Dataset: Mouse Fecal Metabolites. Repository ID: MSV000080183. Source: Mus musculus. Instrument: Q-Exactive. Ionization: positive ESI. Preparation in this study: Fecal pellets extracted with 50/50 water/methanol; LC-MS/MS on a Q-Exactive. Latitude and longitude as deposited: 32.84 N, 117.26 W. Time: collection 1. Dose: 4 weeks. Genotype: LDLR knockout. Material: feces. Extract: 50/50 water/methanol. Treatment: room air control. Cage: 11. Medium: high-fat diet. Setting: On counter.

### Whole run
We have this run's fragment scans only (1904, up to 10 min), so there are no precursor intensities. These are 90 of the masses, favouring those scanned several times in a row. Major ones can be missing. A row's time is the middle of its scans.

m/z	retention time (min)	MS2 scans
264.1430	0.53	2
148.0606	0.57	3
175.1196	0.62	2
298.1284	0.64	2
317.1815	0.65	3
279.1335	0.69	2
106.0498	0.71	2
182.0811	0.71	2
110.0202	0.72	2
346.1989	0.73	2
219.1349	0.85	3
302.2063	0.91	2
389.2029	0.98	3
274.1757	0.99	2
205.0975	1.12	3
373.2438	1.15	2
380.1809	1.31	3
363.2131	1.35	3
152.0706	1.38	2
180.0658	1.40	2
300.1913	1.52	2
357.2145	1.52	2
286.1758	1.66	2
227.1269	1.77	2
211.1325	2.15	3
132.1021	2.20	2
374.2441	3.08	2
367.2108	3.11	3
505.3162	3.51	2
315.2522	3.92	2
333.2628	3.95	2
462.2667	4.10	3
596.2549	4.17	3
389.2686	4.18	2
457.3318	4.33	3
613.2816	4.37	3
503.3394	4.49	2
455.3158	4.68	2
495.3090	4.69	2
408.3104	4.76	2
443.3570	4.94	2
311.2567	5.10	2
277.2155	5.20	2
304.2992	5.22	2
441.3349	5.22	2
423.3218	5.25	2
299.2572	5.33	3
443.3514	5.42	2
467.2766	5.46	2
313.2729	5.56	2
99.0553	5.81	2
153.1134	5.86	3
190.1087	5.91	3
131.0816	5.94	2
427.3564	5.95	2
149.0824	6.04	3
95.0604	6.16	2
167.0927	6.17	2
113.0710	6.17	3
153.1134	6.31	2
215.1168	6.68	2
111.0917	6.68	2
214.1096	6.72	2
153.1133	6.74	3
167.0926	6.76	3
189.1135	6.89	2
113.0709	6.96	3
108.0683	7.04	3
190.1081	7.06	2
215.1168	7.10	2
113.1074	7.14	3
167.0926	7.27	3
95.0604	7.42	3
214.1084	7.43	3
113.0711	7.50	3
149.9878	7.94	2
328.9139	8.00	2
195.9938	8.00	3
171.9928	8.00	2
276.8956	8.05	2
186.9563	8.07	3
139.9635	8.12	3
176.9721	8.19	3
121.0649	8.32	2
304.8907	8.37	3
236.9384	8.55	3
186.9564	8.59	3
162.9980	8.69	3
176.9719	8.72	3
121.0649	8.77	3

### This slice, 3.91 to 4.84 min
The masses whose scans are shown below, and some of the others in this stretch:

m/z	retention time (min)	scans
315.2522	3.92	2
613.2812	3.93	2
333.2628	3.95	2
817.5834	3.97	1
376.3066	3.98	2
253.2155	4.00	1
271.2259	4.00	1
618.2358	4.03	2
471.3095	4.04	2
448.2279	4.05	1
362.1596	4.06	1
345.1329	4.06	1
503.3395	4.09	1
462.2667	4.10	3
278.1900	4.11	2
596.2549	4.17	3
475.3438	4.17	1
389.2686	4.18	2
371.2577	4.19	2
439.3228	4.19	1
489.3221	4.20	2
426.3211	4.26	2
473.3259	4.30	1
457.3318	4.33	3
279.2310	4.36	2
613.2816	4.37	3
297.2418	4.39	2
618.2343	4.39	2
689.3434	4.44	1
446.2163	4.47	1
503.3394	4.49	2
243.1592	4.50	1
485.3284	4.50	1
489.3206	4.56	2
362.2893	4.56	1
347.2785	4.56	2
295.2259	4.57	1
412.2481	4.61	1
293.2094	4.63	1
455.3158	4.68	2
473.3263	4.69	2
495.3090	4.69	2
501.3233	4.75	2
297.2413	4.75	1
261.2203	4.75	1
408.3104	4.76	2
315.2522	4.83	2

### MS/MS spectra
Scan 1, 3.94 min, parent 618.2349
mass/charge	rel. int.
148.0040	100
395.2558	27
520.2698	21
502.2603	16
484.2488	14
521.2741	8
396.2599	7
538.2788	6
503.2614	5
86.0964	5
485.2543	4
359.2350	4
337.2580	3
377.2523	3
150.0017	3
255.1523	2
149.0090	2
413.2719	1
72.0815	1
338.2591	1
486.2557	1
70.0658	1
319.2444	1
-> Tentatively 3-Sulfocholyltaurine, CC(CCC(=O)NCCS(=O)(=O)O)C1CCC2C3C(O)CC4CC(OS(=O)(=O)O)CCC4(C)C3CC(O)C12C or a related isomer (C26H45NO10S2, [M+Na]+). Confidence 0.52. Likely class: Steroids and steroid derivatives.
Chance of each structure for C26H45NO10S2 [M+Na]+: 14% 3-Sulfocholyltaurine, CC(CCC(=O)NCCS(=O)(=O)O)C1CCC2C3C(O)CC4CC(OS(=O)(=O)O)CCC4(C)C3CC(O)C12C; 9% CC(CCC(=O)NCCS(=O)(=O)O)C1CCC2C3C(OS(=O)(=O)O)CC4CC(O)CCC4(C)C3CC(O)C12C; 7% CC(CCC(=O)NCCS(=O)(=O)O)C1CCC2C3C(OS(=O)(=O)O)C(O)C4CC(O)CCC4(C)C3CCC12C; 70% other
Peak assignments: 86.0964 C5H12N+; 520.2698 C26H43NNaO6S+; 538.2788 C26H45NNaO7S+

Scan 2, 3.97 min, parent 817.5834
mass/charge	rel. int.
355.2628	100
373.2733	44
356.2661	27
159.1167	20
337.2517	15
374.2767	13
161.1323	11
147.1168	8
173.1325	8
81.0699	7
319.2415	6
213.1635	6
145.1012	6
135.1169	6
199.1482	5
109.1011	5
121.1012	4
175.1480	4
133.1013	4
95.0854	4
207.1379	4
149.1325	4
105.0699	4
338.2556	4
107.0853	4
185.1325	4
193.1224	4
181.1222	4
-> The ion is C48H81O10+. Confidence 1.00. Likely class: Steroids and steroid derivatives.
Peak assignments: 81.0699 C6H9+; 95.0854 C7H11+; 105.0699 C8H9+; 109.1011 C8H13+; 121.1012 C9H13+; 133.1013 C10H13+; 135.1169 C10H15+; 145.1012 C11H13+; 147.1168 C11H15+; 149.1325 C11H17+; 159.1167 C12H15+; 161.1323 C12H17+; 173.1325 C13H17+; 175.1480 C13H19+; 199.1482 C15H19+; 207.1379 C13H19O2+; 213.1635 C16H21+; 319.2415 C24H31+; 337.2517 C24H33O+; 355.2628 C24H35O2+; 373.2733 C24H37O3+

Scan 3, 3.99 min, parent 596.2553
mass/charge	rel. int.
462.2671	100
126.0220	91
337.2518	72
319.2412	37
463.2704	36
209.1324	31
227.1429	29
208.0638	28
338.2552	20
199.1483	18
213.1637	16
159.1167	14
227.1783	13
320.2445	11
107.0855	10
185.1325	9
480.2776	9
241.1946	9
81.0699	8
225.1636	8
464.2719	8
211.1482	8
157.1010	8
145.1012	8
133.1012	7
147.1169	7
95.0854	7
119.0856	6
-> Tentatively 3-Sulfocholyltaurine, CC(CCC(=O)NCCS(=O)(=O)O)C1CCC2C3C(O)CC4CC(OS(=O)(=O)O)CCC4(C)C3CC(O)C12C or a related isomer (C26H45NO10S2, [M+H]+). Confidence 0.52. Likely class: Steroids and steroid derivatives.
Chance of each structure for C26H45NO10S2 [M+H]+: 40% 3-Sulfocholyltaurine, CC(CCC(=O)NCCS(=O)(=O)O)C1CCC2C3C(O)CC4CC(OS(=O)(=O)O)CCC4(C)C3CC(O)C12C; 13% CC(CCC(=O)NCCS(=O)(=O)O)C1CCC2C3C(OS(=O)(=O)O)CC4CC(O)CCC4(C)C3CC(O)C12C; 6% CC(CCC(=O)NCCS(=O)(=O)O)C1CCC2C3C(OS(=O)(=O)O)C(O)C4CC(O)CCC4(C)C3CCC12C; 41% other
Peak assignments: 81.0699 C6H9+; 95.0854 C7H11+; 107.0855 C8H11+; 119.0856 C9H11+; 126.0220 C2H8NO3S+; 133.1012 C10H13+; 145.1012 C11H13+; 147.1169 C11H15+; 157.1010 C12H13+; 159.1167 C12H15+; 185.1325 C14H17+; 199.1483 C15H19+; 208.0638 C7H14NO4S+; 209.1324 C16H17+; 211.1482 C16H19+; 213.1637 C16H21+; 225.1636 C17H21+; 227.1429 C16H19O+; 227.1783 C17H23+; 241.1946 C18H25+; 319.2412 C24H31+; 337.2518 C24H33O+

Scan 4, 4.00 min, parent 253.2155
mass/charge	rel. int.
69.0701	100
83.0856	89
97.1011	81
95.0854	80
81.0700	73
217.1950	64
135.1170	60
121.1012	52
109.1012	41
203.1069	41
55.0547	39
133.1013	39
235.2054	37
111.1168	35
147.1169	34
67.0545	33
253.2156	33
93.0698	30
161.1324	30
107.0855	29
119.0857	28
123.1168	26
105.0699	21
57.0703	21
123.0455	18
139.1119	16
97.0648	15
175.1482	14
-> The ion is C16H29O2+. Confidence 1.00. Likely class: Fatty Acyls.
Peak assignments: 55.0547 C4H7+; 57.0703 C4H9+; 67.0545 C5H7+; 69.0701 C5H9+; 81.0700 C6H9+; 83.0856 C6H11+; 93.0698 C7H9+; 95.0854 C7H11+; 97.0648 C6H9O+; 97.1011 C7H13+; 105.0699 C8H9+; 107.0855 C8H11+; 109.1012 C8H13+; 111.1168 C8H15+; 119.0857 C9H11+; 121.1012 C9H13+; 123.1168 C9H15+; 133.1013 C10H13+; 135.1170 C10H15+; 139.1119 C9H15O+; 175.1482 C13H19+; 217.1950 C16H25+; 235.2054 C16H27O+; 253.2156 C16H29O2+ precursor

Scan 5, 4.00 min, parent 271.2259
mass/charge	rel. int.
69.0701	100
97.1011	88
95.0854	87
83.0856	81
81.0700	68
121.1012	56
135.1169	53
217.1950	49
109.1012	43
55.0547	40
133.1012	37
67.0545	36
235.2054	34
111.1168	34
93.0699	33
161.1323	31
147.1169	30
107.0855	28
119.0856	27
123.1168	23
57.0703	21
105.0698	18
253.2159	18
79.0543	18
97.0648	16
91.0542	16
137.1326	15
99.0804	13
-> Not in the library, but it fragments like FA 16:1 offset by +15.9949 = +O. Formula C16H30O3, [M+H]+. Most simply an extra oxygen (hydroxylated or oxidized form), position undetermined. Treat the relationship as a lead only.
Peak assignments: 55.0547 C4H7+; 57.0703 C4H9+; 67.0545 C5H7+; 69.0701 C5H9+; 79.0543 C6H7+; 81.0700 C6H9+; 83.0856 C6H11+; 91.0542 C7H7+; 93.0699 C7H9+; 95.0854 C7H11+; 97.0648 C6H9O+; 97.1011 C7H13+; 99.0804 C6H11O+; 107.0855 C8H11+; 109.1012 C8H13+; 111.1168 C8H15+; 121.1012 C9H13+; 123.1168 C9H15+; 135.1169 C10H15+; 137.1326 C10H17+; 235.2054 C16H27O+; 253.2159 C16H29O2+

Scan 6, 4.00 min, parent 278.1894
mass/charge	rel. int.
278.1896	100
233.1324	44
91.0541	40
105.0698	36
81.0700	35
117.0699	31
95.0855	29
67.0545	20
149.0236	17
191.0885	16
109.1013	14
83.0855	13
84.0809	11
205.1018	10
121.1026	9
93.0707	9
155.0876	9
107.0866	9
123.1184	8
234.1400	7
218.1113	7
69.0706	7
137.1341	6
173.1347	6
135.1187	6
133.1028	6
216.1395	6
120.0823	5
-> The ion is C20H24N+. Confidence 1.00. Likely class: Dibenzocycloheptenes.
Peak assignments: 67.0545 C5H7+; 69.0706 C5H9+; 81.0700 C6H9+; 83.0855 C6H11+; 84.0809 C5H10N+; 91.0541 C7H7+; 93.0707 C7H9+; 95.0855 C7H11+; 105.0698 C8H9+; 107.0866 C8H11+; 109.1013 C8H13+; 117.0699 C9H9+; 120.0823 C8H10N+; 121.1026 C9H13+; 123.1184 C9H15+; 133.1028 C10H13+; 137.1341 C10H17+; 205.1018 C16H13+; 233.1324 C18H17+; 278.1896 C20H24N+ precursor

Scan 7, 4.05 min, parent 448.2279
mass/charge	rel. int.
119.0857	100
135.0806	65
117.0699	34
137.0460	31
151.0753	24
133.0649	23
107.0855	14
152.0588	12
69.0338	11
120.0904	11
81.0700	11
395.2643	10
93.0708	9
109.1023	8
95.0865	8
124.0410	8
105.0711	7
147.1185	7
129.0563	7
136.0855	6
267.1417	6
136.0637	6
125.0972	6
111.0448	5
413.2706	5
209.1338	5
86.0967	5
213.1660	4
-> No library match. Candidate ion formulas, none certain: C19H34N3O9+, score 0.13. Low-mass fragments fit 109.1023 C8H13+, 95.0865 C7H11+, 93.0708 C7H9+.

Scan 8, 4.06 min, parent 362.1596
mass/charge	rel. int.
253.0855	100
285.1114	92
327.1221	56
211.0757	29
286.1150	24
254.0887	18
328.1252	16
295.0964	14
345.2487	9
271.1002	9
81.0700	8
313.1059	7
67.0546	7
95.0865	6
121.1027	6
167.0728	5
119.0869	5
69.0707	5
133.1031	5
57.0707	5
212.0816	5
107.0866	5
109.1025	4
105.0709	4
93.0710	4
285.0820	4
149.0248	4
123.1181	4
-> Likely formula C19H20O6 ([M+NH4]+, ion C19H24NO6+). Confidence 0.96.
Peak assignments: 57.0707 C4H9+; 67.0546 C5H7+; 69.0707 C5H9+; 81.0700 C6H9+; 93.0710 C7H9+; 95.0865 C7H11+; 105.0709 C8H9+; 107.0866 C8H11+; 109.1025 C8H13+; 119.0869 C9H11+; 121.1027 C9H13+; 211.0757 C14H11O2+; 253.0855 C16H13O3+; 285.1114 C17H17O4+; 295.0964 C18H15O4+; 313.1059 C18H17O5+; 327.1221 C19H19O5+

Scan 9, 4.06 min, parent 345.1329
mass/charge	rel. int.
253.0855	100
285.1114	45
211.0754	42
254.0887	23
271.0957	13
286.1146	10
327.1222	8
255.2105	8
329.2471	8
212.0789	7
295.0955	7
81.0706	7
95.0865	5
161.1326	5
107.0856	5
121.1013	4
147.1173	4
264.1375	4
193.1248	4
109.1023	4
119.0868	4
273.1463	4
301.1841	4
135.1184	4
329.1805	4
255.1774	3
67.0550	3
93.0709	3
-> Elutes with scan 8, and the two masses fit one molecule, C19H20O6, as [M+NH4]+ there and [M+H]+ here. So this ion is probably C19H21O6+.
Peak assignments: 81.0706 C6H9+; 95.0865 C7H11+; 107.0856 C8H11+; 109.1023 C8H13+; 119.0868 C9H11+; 121.1013 C9H13+; 147.1173 C11H15+; 161.1326 C12H17+; 211.0754 C14H11O2+; 253.0855 C16H13O3+; 271.0957 C16H15O4+; 285.1114 C17H17O4+; 295.0955 C18H15O4+; 327.1222 C19H19O5+

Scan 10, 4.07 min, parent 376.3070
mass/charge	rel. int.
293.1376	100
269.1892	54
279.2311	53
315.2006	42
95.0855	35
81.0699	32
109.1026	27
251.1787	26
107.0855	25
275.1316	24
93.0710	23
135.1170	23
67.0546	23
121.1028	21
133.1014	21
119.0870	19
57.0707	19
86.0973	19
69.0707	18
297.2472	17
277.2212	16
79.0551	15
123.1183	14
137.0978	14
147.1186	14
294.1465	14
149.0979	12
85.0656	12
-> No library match. Formula: undetermined. Low-mass fragments fit 137.0978 C9H13O+, 133.1014 C10H13+, 123.1183 C9H15+, 121.1028 C9H13+, 109.1026 C8H13+, 93.0710 C7H9+, 86.0973 C5H12N+, 79.0551 C6H7+, 69.0707 C5H9+, 67.0546 C5H7+, 57.0707 C4H9+. Possible markers: 86.0973 (leucine or isoleucine immonium).

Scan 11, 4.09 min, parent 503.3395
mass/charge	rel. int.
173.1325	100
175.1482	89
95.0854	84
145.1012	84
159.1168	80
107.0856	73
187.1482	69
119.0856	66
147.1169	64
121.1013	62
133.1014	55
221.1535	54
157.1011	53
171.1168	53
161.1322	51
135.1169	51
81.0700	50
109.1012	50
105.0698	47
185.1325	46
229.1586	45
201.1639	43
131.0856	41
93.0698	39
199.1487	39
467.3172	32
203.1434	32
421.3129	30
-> C30H46O6, [M+H]+: ilexgeninA or an isomer (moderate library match). CC1CCC2(C(=O)O)CCC3(C)C(=CCC4C5(C)CCC(O)C(C)(C(=O)O)C5CCC43C)C2C1(C)O. (Lipids and lipid-like molecules > Prenol lipids).
Peak assignments: 81.0700 C6H9+; 93.0698 C7H9+; 95.0854 C7H11+; 105.0698 C8H9+; 107.0856 C8H11+; 109.1012 C8H13+; 119.0856 C9H11+; 121.1013 C9H13+; 131.0856 C10H11+; 133.1014 C10H13+; 135.1169 C10H15+; 145.1012 C11H13+; 147.1169 C11H15+; 157.1011 C12H13+; 159.1168 C12H15+; 161.1322 C12H17+; 171.1168 C13H15+; 173.1325 C13H17+; 175.1482 C13H19+; 185.1325 C14H17+; 187.1482 C14H19+; 199.1487 C15H19+; 201.1639 C15H21+; 221.1535 C14H21O2+; 421.3129 C29H41O2+; 467.3172 C30H43O4+

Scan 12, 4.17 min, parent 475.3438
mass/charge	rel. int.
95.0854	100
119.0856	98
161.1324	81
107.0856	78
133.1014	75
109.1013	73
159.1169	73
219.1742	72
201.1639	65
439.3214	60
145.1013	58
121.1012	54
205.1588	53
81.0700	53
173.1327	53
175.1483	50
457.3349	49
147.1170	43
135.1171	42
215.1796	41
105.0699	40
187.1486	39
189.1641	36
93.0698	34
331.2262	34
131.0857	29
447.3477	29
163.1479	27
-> The ion is C29H47O5+. Confidence 0.99.
Peak assignments: 81.0700 C6H9+; 93.0698 C7H9+; 95.0854 C7H11+; 105.0699 C8H9+; 107.0856 C8H11+; 109.1013 C8H13+; 119.0856 C9H11+; 121.1012 C9H13+; 131.0857 C10H11+; 133.1014 C10H13+; 135.1171 C10H15+; 145.1013 C11H13+; 147.1170 C11H15+; 159.1169 C12H15+; 161.1324 C12H17+; 163.1479 C12H19+; 173.1327 C13H17+; 175.1483 C13H19+; 187.1486 C14H19+; 189.1641 C14H21+; 201.1639 C15H21+; 205.1588 C14H21O+; 215.1796 C16H23+; 219.1742 C15H23O+; 331.2262 C21H31O3+; 439.3214 C29H43O3+; 447.3477 C28H47O4+; 457.3349 C29H45O4+

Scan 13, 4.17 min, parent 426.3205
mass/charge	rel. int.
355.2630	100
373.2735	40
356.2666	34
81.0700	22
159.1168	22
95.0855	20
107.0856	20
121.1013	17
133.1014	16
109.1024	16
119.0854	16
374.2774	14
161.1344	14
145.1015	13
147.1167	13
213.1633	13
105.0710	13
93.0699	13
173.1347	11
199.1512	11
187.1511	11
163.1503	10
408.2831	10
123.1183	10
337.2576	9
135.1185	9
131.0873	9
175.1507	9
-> cholic acid, CC(CCC(=O)O)C1CCC2C3C(O)CC4CC(O)CCC4(C)C3CC(O)C12C or a close isomer (C24H40O5, [M+NH4]+). Confidence 0.95. Likely class: Steroids and steroid derivatives.
Chance of each structure for C24H40O5 [M+NH4]+: 43% cholic acid, CC(CCC(=O)O)C1CCC2C3C(O)CC4CC(O)CCC4(C)C3CC(O)C12C; 10% Muricholic acid, CC(CCC(=O)O)C1CCC2C3C(O)C(O)C4CC(O)CCC4(C)C3CCC12C; 7% CC(CCC(=O)O)C1C(O)CC2C3C(O)CC4CCCCC4(C)C3CC(O)C21C; 5% CC(CCC(=O)O)C1CC(O)C2C3CCC4CC(O)CCC4(C)C3C(O)CC12C; 4% 1,3,12-Trihydroxycholan-24-oic acid, CC(CCC(=O)O)C1CCC2C3CCC4CC(O)CC(O)C4(C)C3CC(O)C12C; 31% other
Peak assignments: 81.0700 C6H9+; 93.0699 C7H9+; 95.0855 C7H11+; 105.0710 C8H9+; 107.0856 C8H11+; 109.1024 C8H13+; 119.0854 C9H11+; 121.1013 C9H13+; 123.1183 C9H15+; 133.1014 C10H13+; 135.1185 C10H15+; 145.1015 C11H13+; 147.1167 C11H15+; 159.1168 C12H15+; 213.1633 C16H21+; 355.2630 C24H35O2+; 373.2735 C24H37O3+

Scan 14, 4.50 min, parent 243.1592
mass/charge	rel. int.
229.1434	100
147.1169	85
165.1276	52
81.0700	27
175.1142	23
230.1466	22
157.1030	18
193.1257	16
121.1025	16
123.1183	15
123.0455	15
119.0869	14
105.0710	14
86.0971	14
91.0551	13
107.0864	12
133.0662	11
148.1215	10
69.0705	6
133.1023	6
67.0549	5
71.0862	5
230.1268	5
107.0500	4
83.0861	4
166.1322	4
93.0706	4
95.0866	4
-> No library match. Formula: undetermined. Low-mass fragments fit 123.1183 C9H15+, 121.1025 C9H13+, 107.0864 C8H11+, 86.0971 C5H12N+, 81.0700 C6H9+, 69.0705 C5H9+.

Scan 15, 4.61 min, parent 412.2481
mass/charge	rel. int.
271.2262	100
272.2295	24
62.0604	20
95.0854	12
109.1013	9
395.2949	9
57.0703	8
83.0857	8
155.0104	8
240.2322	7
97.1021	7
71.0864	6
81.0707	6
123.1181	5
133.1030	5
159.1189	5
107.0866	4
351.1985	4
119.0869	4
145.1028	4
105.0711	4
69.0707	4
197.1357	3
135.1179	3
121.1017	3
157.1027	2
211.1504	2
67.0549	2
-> Probably LPE 13:0, C18H38NO7P, as [M+H]+. A better scan would help confirm this. Confidence 0.78.
Peak assignments: 57.0703 C4H9+; 62.0604 C2H8NO+; 71.0864 C5H11+; 81.0707 C6H9+; 83.0857 C6H11+; 95.0854 C7H11+; 97.1021 C7H13+; 107.0866 C8H11+; 109.1013 C8H13+; 119.0869 C9H11+; 123.1181 C9H15+; 155.0104 C3H8O5P+; 240.2322 C15H30NO+; 271.2262 C16H31O3+

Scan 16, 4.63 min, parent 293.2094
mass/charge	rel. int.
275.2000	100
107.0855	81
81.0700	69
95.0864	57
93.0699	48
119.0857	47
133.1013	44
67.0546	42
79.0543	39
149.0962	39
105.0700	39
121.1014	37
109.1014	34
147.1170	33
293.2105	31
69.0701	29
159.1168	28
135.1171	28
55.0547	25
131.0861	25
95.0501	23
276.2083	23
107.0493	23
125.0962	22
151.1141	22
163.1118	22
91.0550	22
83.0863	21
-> The ion is C18H29O3+. Confidence 1.00. Likely class: Fatty Acyls.
Peak assignments: 55.0547 C4H7+; 67.0546 C5H7+; 69.0701 C5H9+; 79.0543 C6H7+; 81.0700 C6H9+; 83.0863 C6H11+; 91.0550 C7H7+; 93.0699 C7H9+; 95.0501 C6H7O+; 95.0864 C7H11+; 105.0700 C8H9+; 107.0493 C7H7O+; 107.0855 C8H11+; 109.1014 C8H13+; 119.0857 C9H11+; 121.1014 C9H13+; 125.0962 C8H13O+; 131.0861 C10H11+; 133.1013 C10H13+; 135.1171 C10H15+; 147.1170 C11H15+; 149.0962 C10H13O+; 159.1168 C12H15+; 163.1118 C11H15O+; 275.2000 C18H27O2+; 293.2105 C18H29O3+ precursor

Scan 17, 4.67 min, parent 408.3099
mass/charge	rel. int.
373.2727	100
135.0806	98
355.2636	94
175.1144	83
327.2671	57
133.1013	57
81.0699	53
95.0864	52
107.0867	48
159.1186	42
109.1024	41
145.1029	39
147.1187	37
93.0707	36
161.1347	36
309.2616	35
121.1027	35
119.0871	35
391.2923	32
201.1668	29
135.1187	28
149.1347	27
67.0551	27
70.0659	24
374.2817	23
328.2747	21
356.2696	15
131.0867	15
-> The ion is C24H42NO4+. Confidence 1.00. Likely class: Steroids and steroid derivatives.
Peak assignments: 67.0551 C5H7+; 81.0699 C6H9+; 93.0707 C7H9+; 95.0864 C7H11+; 107.0867 C8H11+; 109.1024 C8H13+; 119.0871 C9H11+; 121.1027 C9H13+; 131.0867 C10H11+; 133.1013 C10H13+; 135.0806 C9H11O+; 145.1029 C11H13+; 159.1186 C12H15+; 327.2671 C23H35O+; 355.2636 C24H35O2+; 373.2727 C24H37O3+

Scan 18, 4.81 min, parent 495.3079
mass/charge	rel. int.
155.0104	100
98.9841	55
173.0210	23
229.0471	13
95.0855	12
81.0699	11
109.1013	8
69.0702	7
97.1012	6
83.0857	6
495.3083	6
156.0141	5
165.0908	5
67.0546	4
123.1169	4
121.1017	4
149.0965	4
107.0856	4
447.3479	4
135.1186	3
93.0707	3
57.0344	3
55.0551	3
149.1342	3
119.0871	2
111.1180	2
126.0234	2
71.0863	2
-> Likely formula C24H47O8P ([M+H]+, ion C24H48O8P+). Confidence 0.98. Likely class: Glycerophospholipids.
Peak assignments: 67.0546 C5H7+; 69.0702 C5H9+; 81.0699 C6H9+; 83.0857 C6H11+; 95.0855 C7H11+; 97.1012 C7H13+; 98.9841 H4O4P+; 109.1013 C8H13+; 121.1017 C9H13+; 123.1169 C9H15+; 155.0104 C3H8O5P+; 165.0908 C10H13O2+; 173.0210 C3H10O6P+; 229.0471 C6H14O7P+; 495.3083 C24H48O8P+ precursor

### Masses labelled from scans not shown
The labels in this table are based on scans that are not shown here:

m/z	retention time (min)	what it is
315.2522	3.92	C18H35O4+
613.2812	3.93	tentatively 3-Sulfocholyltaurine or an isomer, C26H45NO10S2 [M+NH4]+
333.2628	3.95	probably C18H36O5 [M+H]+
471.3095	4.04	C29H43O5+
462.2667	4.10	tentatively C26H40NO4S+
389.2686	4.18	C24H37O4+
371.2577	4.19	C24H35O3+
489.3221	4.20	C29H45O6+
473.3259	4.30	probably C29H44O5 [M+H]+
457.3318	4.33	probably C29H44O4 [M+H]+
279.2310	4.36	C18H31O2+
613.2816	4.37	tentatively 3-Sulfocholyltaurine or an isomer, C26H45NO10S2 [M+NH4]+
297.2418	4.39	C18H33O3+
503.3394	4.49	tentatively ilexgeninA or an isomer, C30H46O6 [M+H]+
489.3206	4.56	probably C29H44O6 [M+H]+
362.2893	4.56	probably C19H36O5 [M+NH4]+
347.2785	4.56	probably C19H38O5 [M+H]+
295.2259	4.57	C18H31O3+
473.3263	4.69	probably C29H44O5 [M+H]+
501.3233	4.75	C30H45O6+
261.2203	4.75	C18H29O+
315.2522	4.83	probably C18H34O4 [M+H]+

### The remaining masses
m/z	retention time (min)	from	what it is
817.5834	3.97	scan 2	C48H81O10+
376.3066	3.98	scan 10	unknown
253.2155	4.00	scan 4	C16H29O2+
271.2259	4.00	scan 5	probably C16H30O3 [M+H]+
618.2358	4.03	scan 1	tentatively 3-Sulfocholyltaurine or an isomer, C26H45NO10S2 [M+Na]+
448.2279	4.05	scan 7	unknown
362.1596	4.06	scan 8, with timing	probably [M+NH4]+ of the molecule that gives 345.1329 (C19H20O6)
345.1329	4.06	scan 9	probably C19H20O6 [M+H]+
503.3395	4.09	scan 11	tentatively ilexgeninA or an isomer, C30H46O6 [M+H]+
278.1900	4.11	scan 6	C20H24N+
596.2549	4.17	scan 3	tentatively 3-Sulfocholyltaurine or an isomer, C26H45NO10S2 [M+H]+
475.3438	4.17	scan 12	C29H47O5+
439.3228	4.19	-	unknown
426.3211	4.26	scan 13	cholic acid or an isomer, C24H40O5 [M+NH4]+
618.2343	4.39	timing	probably [M+Na]+ of the molecule that gives 613.2816 (tentatively 3-Sulfocholyltaurine or an isomer)
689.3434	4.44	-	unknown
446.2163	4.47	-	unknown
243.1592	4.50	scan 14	unknown
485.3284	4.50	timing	probably [M+H-H2O]+ of the molecule that gives 503.3394 (tentatively ilexgeninA or an isomer)
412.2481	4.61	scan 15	likely LPE 13:0, C18H38NO7P [M+H]+
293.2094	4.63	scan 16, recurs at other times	C18H29O3+ (perhaps background, or a peak's tail)
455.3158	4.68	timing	probably [M+H-H2O]+ of the molecule that gives 473.3263 (C29H44O5)
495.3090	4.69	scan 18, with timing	probably C24H47O8P [M+H]+, though it may just be [M+Na]+ of the molecule that gives 473.3263 (C29H44O5)
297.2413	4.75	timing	probably [M+H-H2O]+ of the molecule that gives 315.2522 (C18H34O4)
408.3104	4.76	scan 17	C24H42NO4+

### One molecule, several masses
- At 4.06 min, 2 masses probably come from one molecule, C19H20O6: 345.1329 [M+H]+ and 362.1596 [M+NH4]+.
- At 4.37 min, 2 masses probably come from one molecule, tentatively 3-Sulfocholyltaurine or an isomer (C26H45NO10S2): 613.2816 [M+NH4]+ and 618.2343 [M+Na]+.
- At 4.49 min, 2 masses probably come from one molecule, tentatively ilexgeninA or an isomer (C30H46O6): 503.3394 [M+H]+ and 485.3284 [M+H-H2O]+.
- At 4.69 min, 2 masses probably come from one molecule, C29H44O5: 473.3263 [M+H]+ and 455.3158 [M+H-H2O]+.
- At 4.83 min, 2 masses probably come from one molecule, C18H34O4: 315.2522 [M+H]+ and 297.2413 [M+H-H2O]+.